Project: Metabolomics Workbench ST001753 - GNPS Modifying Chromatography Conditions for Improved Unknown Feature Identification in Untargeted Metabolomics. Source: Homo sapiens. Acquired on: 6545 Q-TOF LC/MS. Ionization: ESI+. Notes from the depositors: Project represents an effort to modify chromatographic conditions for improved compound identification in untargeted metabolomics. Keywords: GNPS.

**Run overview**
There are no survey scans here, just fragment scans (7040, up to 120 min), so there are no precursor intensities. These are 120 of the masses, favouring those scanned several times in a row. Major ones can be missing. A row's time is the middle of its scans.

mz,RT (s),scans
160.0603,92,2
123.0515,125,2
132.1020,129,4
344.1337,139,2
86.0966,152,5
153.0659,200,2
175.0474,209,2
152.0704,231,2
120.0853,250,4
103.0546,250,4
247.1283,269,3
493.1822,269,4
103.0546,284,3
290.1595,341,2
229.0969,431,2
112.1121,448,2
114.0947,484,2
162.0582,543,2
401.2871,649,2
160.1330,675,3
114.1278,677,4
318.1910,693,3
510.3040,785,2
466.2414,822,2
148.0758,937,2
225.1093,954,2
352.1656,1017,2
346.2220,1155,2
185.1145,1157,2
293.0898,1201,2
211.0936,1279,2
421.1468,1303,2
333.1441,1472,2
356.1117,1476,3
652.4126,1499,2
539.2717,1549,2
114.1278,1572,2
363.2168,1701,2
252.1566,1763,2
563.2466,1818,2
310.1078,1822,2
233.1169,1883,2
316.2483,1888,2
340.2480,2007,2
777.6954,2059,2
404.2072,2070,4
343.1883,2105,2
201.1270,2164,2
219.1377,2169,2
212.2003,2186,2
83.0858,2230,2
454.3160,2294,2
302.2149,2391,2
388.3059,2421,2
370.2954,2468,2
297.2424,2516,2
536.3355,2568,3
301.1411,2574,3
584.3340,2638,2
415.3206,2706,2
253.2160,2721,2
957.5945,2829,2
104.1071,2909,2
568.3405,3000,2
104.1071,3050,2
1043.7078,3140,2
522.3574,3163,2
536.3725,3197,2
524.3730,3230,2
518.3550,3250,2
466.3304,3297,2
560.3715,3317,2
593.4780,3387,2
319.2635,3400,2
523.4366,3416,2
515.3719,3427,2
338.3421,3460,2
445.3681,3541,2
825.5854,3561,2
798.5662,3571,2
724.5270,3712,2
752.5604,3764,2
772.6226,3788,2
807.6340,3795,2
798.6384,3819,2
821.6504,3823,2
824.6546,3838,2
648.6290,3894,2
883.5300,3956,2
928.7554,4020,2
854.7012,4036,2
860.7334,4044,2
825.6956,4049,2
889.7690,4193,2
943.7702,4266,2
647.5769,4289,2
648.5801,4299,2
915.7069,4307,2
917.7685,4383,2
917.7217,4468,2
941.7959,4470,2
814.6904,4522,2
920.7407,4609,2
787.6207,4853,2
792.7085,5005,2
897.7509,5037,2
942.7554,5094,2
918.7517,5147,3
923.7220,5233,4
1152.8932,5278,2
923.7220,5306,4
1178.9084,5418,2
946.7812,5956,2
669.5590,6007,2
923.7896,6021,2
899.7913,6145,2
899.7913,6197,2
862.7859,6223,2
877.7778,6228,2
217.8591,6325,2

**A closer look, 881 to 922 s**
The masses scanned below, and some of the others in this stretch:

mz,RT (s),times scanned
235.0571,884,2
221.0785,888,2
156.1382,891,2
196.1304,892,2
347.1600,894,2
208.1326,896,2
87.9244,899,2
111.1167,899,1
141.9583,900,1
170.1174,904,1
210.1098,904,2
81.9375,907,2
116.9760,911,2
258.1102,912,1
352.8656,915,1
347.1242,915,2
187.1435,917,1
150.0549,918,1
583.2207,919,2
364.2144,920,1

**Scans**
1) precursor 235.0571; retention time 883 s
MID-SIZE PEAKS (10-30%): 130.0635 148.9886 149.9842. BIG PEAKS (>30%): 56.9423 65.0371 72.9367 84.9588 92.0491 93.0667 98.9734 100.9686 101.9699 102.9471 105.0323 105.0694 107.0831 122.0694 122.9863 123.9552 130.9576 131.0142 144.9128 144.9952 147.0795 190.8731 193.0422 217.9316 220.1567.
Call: Fragments with one fitting formula: 105.0694 C8H9+, 92.0491 C6H6N+.

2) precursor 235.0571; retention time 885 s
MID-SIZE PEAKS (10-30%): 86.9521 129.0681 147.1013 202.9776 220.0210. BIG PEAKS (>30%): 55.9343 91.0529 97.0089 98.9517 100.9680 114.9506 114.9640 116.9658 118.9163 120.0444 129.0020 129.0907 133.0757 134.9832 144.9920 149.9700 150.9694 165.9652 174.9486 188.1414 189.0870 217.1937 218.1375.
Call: Unassigned.

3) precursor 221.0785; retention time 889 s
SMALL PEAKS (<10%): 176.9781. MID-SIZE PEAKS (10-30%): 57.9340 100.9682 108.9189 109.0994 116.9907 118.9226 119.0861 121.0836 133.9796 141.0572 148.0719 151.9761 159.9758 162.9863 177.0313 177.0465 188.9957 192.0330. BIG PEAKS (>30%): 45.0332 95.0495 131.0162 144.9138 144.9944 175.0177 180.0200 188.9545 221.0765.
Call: Fragments with one fitting formula: 95.0495 C6H7O+, 45.0332 C2H5O+.

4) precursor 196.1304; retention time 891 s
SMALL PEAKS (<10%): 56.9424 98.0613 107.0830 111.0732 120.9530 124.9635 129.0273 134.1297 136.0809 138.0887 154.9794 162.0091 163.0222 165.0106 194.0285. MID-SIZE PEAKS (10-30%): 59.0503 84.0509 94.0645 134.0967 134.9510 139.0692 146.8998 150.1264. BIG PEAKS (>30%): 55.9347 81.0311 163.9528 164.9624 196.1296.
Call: Not annotated.

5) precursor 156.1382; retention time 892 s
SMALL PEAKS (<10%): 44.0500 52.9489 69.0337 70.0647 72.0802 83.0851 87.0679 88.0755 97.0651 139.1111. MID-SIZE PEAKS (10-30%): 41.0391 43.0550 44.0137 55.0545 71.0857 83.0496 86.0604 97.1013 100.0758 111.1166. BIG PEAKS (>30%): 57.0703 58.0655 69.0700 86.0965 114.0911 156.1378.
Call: C9H18NO+; most likely C9H17NO as [M+H]+. No structure assigned. (p = 0.96).
Peak formulas, by exact mass:
156.1378 C9H18NO+ (precursor)
114.0911 C6H12NO+ (C3H6 lost)
111.1166 C8H15+ (CH3NO lost)
100.0758 C5H10NO+ (C4H8 lost)
97.1013 C7H13+ (C2H5NO lost)
97.0651 C6H9O+ (C3H9N lost)
86.0965 C5H12N+ (C4H6O lost)
86.0604 C4H8NO+ (C5H10 lost)
83.0851 C6H11+ (C3H7NO lost)
83.0496 C5H7O+ (C4H11N lost)
71.0857 C5H11+ (C4H7NO lost)
70.0647 C4H8N+ (C5H10O lost)
69.0700 C5H9+ (C4H9NO lost)
58.0655 C3H8N+ (C6H10O lost)
57.0703 C4H9+ (C5H9NO lost)
55.0545 C4H7+
44.0137 CH2NO+
43.0550 C3H7+
41.0391 C3H5+

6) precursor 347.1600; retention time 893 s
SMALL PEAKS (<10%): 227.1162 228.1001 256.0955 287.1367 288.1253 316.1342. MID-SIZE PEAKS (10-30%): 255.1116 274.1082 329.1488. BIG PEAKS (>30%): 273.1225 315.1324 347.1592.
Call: Composition C18H23N2O5+; not identified further. (p = 0.99).
Peak formulas, by exact mass:
347.1592 C18H23N2O5+ (precursor)
329.1488 C18H21N2O4+ (H2O lost)
315.1324 C17H19N2O4+ (CH4O lost)
274.1082 C18H14N2O+•
273.1225 C15H17N2O3+ (C3H6O2 lost)
256.0955 C15H14NO3+ (C3H9NO2 lost)
255.1116 C15H15N2O2+ (C3H8O3 lost)

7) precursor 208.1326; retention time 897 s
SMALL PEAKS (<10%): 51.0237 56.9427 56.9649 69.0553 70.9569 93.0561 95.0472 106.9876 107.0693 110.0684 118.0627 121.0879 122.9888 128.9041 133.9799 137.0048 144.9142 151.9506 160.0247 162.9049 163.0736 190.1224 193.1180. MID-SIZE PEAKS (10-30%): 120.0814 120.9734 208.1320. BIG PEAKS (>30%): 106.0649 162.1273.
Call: Ion formula probably C12H18NO2+. This spectrum alone may not be enough to confirm it. (p = 0.73).
Peak formulas, by exact mass:
208.1320 C12H18NO2+ (precursor)
190.1224 C12H16NO+ (H2O lost)
162.1273 C11H16N+ (CH2O2 lost)
120.0814 C8H10N+ (C4H8O2 lost)
106.0649 C7H8N+
51.0237 C4H3+

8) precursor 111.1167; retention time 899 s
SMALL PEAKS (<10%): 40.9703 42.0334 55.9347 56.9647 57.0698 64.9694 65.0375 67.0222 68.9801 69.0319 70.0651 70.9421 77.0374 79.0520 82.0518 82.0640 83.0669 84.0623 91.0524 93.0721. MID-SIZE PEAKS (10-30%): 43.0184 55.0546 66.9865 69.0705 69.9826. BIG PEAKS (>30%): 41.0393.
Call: Ion formula probably C8H15+. Possibly formed in the source. (p = 0.90).
Peak formulas, by exact mass:
69.0705 C5H9+ (C3H6 lost)
57.0698 C4H9+ (C4H6 lost)
55.0546 C4H7+ (C4H8 lost)
41.0393 C3H5+ (C5H10 lost)

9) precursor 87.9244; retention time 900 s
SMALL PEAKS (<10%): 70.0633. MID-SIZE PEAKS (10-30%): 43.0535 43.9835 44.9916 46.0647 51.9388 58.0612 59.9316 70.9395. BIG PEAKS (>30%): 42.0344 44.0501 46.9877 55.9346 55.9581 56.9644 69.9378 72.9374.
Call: Reads as inorganic or metal-containing ion. (p = 0.80)

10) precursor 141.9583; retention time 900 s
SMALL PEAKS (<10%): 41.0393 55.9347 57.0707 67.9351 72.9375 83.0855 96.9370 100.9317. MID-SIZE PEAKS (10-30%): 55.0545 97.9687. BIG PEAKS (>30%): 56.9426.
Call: Reads as inorganic or metal-containing ion. (p = 0.80)

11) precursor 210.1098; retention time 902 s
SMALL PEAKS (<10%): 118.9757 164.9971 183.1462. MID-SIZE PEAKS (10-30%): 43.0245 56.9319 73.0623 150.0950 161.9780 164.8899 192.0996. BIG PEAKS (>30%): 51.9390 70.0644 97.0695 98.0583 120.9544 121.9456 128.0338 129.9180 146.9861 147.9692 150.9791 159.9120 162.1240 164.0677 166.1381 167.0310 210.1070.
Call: Losses from the precursor: H2O to 192.0996, C2H6O to 164.0677. Fragments with one fitting formula: 70.0644 C4H8N+. Often a marker: 70.0644 (proline immonium); isomers are possible.

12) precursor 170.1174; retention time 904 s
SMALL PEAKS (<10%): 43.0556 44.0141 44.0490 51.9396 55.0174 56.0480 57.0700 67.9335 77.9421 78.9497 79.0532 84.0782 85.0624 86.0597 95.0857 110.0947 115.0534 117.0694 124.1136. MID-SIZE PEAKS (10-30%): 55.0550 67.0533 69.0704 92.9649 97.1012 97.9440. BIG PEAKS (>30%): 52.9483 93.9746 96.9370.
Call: Ion formula probably C9H16NO2+. Much of the strong signal is not assigned to this ion.

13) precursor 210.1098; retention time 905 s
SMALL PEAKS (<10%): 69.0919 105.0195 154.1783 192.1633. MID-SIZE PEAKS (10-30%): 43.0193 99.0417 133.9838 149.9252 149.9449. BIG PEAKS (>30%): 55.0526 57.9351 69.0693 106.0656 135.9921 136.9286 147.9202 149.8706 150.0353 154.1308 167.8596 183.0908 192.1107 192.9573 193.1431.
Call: Ion formula probably C9H17NNaO3+. This ion alone may not settle the call. Much of the strong signal is not assigned to this ion.

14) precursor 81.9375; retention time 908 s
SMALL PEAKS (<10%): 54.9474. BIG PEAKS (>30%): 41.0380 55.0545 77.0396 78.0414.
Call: Unassigned.

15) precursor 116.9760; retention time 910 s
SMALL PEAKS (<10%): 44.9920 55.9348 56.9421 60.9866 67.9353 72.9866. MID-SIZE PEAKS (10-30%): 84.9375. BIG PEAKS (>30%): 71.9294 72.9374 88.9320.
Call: Reads as inorganic or metal-containing ion. (p = 0.80)

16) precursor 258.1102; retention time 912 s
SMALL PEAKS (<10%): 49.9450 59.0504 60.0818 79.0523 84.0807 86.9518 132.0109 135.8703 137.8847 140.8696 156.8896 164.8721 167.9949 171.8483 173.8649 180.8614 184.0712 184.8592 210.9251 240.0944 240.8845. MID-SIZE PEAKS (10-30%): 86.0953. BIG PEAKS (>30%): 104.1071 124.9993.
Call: Fragments with one fitting formula: 104.1071 C5H14NO+, 84.0807 C5H10N+. Often a marker: 104.1071 (choline); isomers are possible. Tentative formulas, best first: C8H21NO6P+, score 0.14. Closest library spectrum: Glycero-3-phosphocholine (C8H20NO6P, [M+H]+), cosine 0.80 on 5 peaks; too weak to name it.

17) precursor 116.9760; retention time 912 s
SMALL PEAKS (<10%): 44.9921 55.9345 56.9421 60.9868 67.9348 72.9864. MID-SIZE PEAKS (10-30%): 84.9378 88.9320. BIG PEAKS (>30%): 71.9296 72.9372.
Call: Reads as inorganic or metal-containing ion. (p = 0.80)

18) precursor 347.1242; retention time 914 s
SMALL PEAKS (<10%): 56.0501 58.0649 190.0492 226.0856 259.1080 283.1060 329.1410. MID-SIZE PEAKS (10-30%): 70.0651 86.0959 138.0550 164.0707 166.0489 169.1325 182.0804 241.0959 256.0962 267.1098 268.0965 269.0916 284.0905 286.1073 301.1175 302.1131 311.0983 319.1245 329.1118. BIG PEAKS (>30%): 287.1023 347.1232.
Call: Ion formula probably C17H19N2O6+. (p = 0.88).
Peak formulas, by exact mass:
347.1232 C17H19N2O6+ (precursor)
329.1118 C17H17N2O5+ (H2O lost)
301.1175 C16H17N2O4+ (CH2O2 lost)
287.1023 C15H15N2O4+ (C2H4O2 lost)
286.1073 C16H16NO4+ (CH3NO2 lost)
284.0905 C16H14NO4+ (CH5NO2 lost)
283.1060 C16H15N2O3+ (CH2O2 + H2O lost)
269.0916 C15H13N2O3+ (C2H6O3 lost)
268.0965 C16H14NO3+ (CH5NO3 lost)
267.1098 C13H17NO5+•
259.1080 C14H15N2O3+ (C3H4O3 lost)
256.0962 C15H14NO3+ (C2H5NO3 lost)
241.0959 C14H13N2O2+
226.0856 C14H12NO2+
190.0492 C10H8NO3+
182.0804 C9H12NO3+
166.0489 C8H8NO3+
164.0707 C9H10NO2+
138.0550 C7H8NO2+
86.0959 C5H12N+
70.0651 C4H8N+
58.0649 C3H8N+
56.0501 C3H6N+

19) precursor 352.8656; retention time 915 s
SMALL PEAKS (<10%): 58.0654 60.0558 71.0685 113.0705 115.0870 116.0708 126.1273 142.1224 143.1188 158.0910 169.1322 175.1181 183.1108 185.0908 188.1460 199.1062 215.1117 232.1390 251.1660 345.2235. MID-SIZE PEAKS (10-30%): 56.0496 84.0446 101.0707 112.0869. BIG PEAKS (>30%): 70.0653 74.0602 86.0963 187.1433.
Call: Fragments with one fitting formula: 142.1224 C8H16NO+, 101.0707 C4H9N2O+, 86.0963 C5H12N+, 84.0446 C4H6NO+, 74.0602 C3H8NO+, 70.0653 C4H8N+, 58.0654 C3H8N+, 56.0496 C3H6N+. Often a marker: 86.0963 (leucine or isoleucine immonium), 70.0653 (proline immonium); isomers are possible.

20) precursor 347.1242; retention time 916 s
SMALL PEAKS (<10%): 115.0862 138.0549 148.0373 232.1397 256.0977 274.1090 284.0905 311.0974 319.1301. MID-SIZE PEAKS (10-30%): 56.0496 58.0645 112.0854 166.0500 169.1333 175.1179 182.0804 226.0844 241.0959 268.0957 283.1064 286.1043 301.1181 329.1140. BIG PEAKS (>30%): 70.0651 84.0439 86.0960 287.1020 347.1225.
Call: Ion formula probably C17H19N2O6+. (p = 0.57).
Peak formulas, by exact mass:
347.1225 C17H19N2O6+ (precursor)
329.1140 C17H17N2O5+ (H2O lost)
301.1181 C16H17N2O4+ (CH2O2 lost)
287.1020 C15H15N2O4+ (C2H4O2 lost)
284.0905 C16H14NO4+ (CH5NO2 lost)
283.1064 C16H15N2O3+ (CH2O2 + H2O lost)
268.0957 C16H14NO3+ (CH5NO3 lost)
241.0959 C14H13N2O2+
182.0804 C9H12NO3+
166.0500 C8H8NO3+
138.0549 C7H8NO2+
115.0862 C5H11N2O+
86.0960 C5H12N+
84.0439 C4H6NO+
70.0651 C4H8N+
58.0645 C3H8N+
56.0496 C3H6N+

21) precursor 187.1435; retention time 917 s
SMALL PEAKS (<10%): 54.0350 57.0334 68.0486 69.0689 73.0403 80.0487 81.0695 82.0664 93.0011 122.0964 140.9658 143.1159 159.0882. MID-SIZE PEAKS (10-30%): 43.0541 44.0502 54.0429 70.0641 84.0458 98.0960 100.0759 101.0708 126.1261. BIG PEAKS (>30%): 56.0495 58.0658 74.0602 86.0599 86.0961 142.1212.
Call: Composition C9H19N2O2+; not identified further. (p = 0.99).
Peak formulas, by exact mass:
122.0964 C8H12N+
101.0708 C4H9N2O+ (C5H10O lost)
100.0759 C5H10NO+ (C4H9NO lost)
98.0960 C6H12N+ (C3H7NO2 lost)
86.0961 C5H12N+
86.0599 C4H8NO+
81.0695 C6H9+
80.0487 C5H6N+
74.0602 C3H8NO+
73.0403 C2H5N2O+
70.0641 C4H8N+
69.0689 C5H9+
68.0486 C4H6N+
58.0658 C3H8N+
57.0334 C3H5O+
56.0495 C3H6N+
44.0502 C2H6N+
43.0541 C3H7+

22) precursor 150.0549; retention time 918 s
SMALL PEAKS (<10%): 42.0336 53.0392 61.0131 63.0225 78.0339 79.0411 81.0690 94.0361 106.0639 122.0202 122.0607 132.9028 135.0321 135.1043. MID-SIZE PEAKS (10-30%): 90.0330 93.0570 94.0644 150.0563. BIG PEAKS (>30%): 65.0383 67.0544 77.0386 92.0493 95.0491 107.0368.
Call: Composition C8H8NO2+; not identified further. (p = 1.00).
Peak formulas, by exact mass:
150.0563 C8H8NO2+ (precursor)
122.0607 C7H8NO+ (CO lost)
107.0368 C6H5NO+•
95.0491 C6H7O+ (C2HNO lost)
94.0644 C6H8N+ (C2O2 lost)
93.0570 C6H7N+•
92.0493 C6H6N+ (C2H2O2 lost)
90.0330 C6H4N+ (C2H4O2 lost)
77.0386 C6H5+ (C2H3NO2 lost)
67.0544 C5H7+ (C3HNO2 lost)
65.0383 C5H5+ (C3H3NO2 lost)
63.0225 C5H3+ (C3H5NO2 lost)
53.0392 C4H5+ (C4H3NO2 lost)

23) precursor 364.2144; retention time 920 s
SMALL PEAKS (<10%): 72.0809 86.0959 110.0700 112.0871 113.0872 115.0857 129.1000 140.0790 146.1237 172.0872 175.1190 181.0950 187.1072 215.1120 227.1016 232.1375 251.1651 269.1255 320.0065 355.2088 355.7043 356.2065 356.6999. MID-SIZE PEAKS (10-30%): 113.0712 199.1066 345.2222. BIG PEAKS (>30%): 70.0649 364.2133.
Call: Fragments with one fitting formula: 115.0857 C5H11N2O+, 113.0712 C5H9N2O+, 86.0959 C5H12N+, 72.0809 C4H10N+, 70.0649 C4H8N+. Often a marker: 70.0649 (proline immonium); isomers are possible.

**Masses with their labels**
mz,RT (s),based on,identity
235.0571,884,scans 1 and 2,unlabelled
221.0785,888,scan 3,unlabelled
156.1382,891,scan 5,probably C9H17NO [M+H]+
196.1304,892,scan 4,unlabelled
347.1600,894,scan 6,C18H23N2O5+
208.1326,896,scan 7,tentatively C12H18NO2+
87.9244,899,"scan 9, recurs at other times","probably an inorganic or metal-containing ion (perhaps background, or a peak's tail)"
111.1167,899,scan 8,tentatively C8H15+
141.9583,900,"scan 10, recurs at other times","probably an inorganic or metal-containing ion (perhaps background, or a peak's tail)"
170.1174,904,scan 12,tentatively C9H16NO2+ (the spectrum may be mixed)
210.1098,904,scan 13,tentatively C9H17NNaO3+ (the spectrum may be mixed)
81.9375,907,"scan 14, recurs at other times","unlabelled (perhaps background, or a peak's tail)"
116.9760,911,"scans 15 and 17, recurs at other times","probably an inorganic or metal-containing ion (perhaps background, or a peak's tail)"
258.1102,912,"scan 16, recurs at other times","unlabelled (perhaps background, or a peak's tail)"
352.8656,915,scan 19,unlabelled
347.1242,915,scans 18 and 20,tentatively C17H19N2O6+
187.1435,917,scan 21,C9H19N2O2+
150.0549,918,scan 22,C8H8NO2+
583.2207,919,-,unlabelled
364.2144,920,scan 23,unlabelled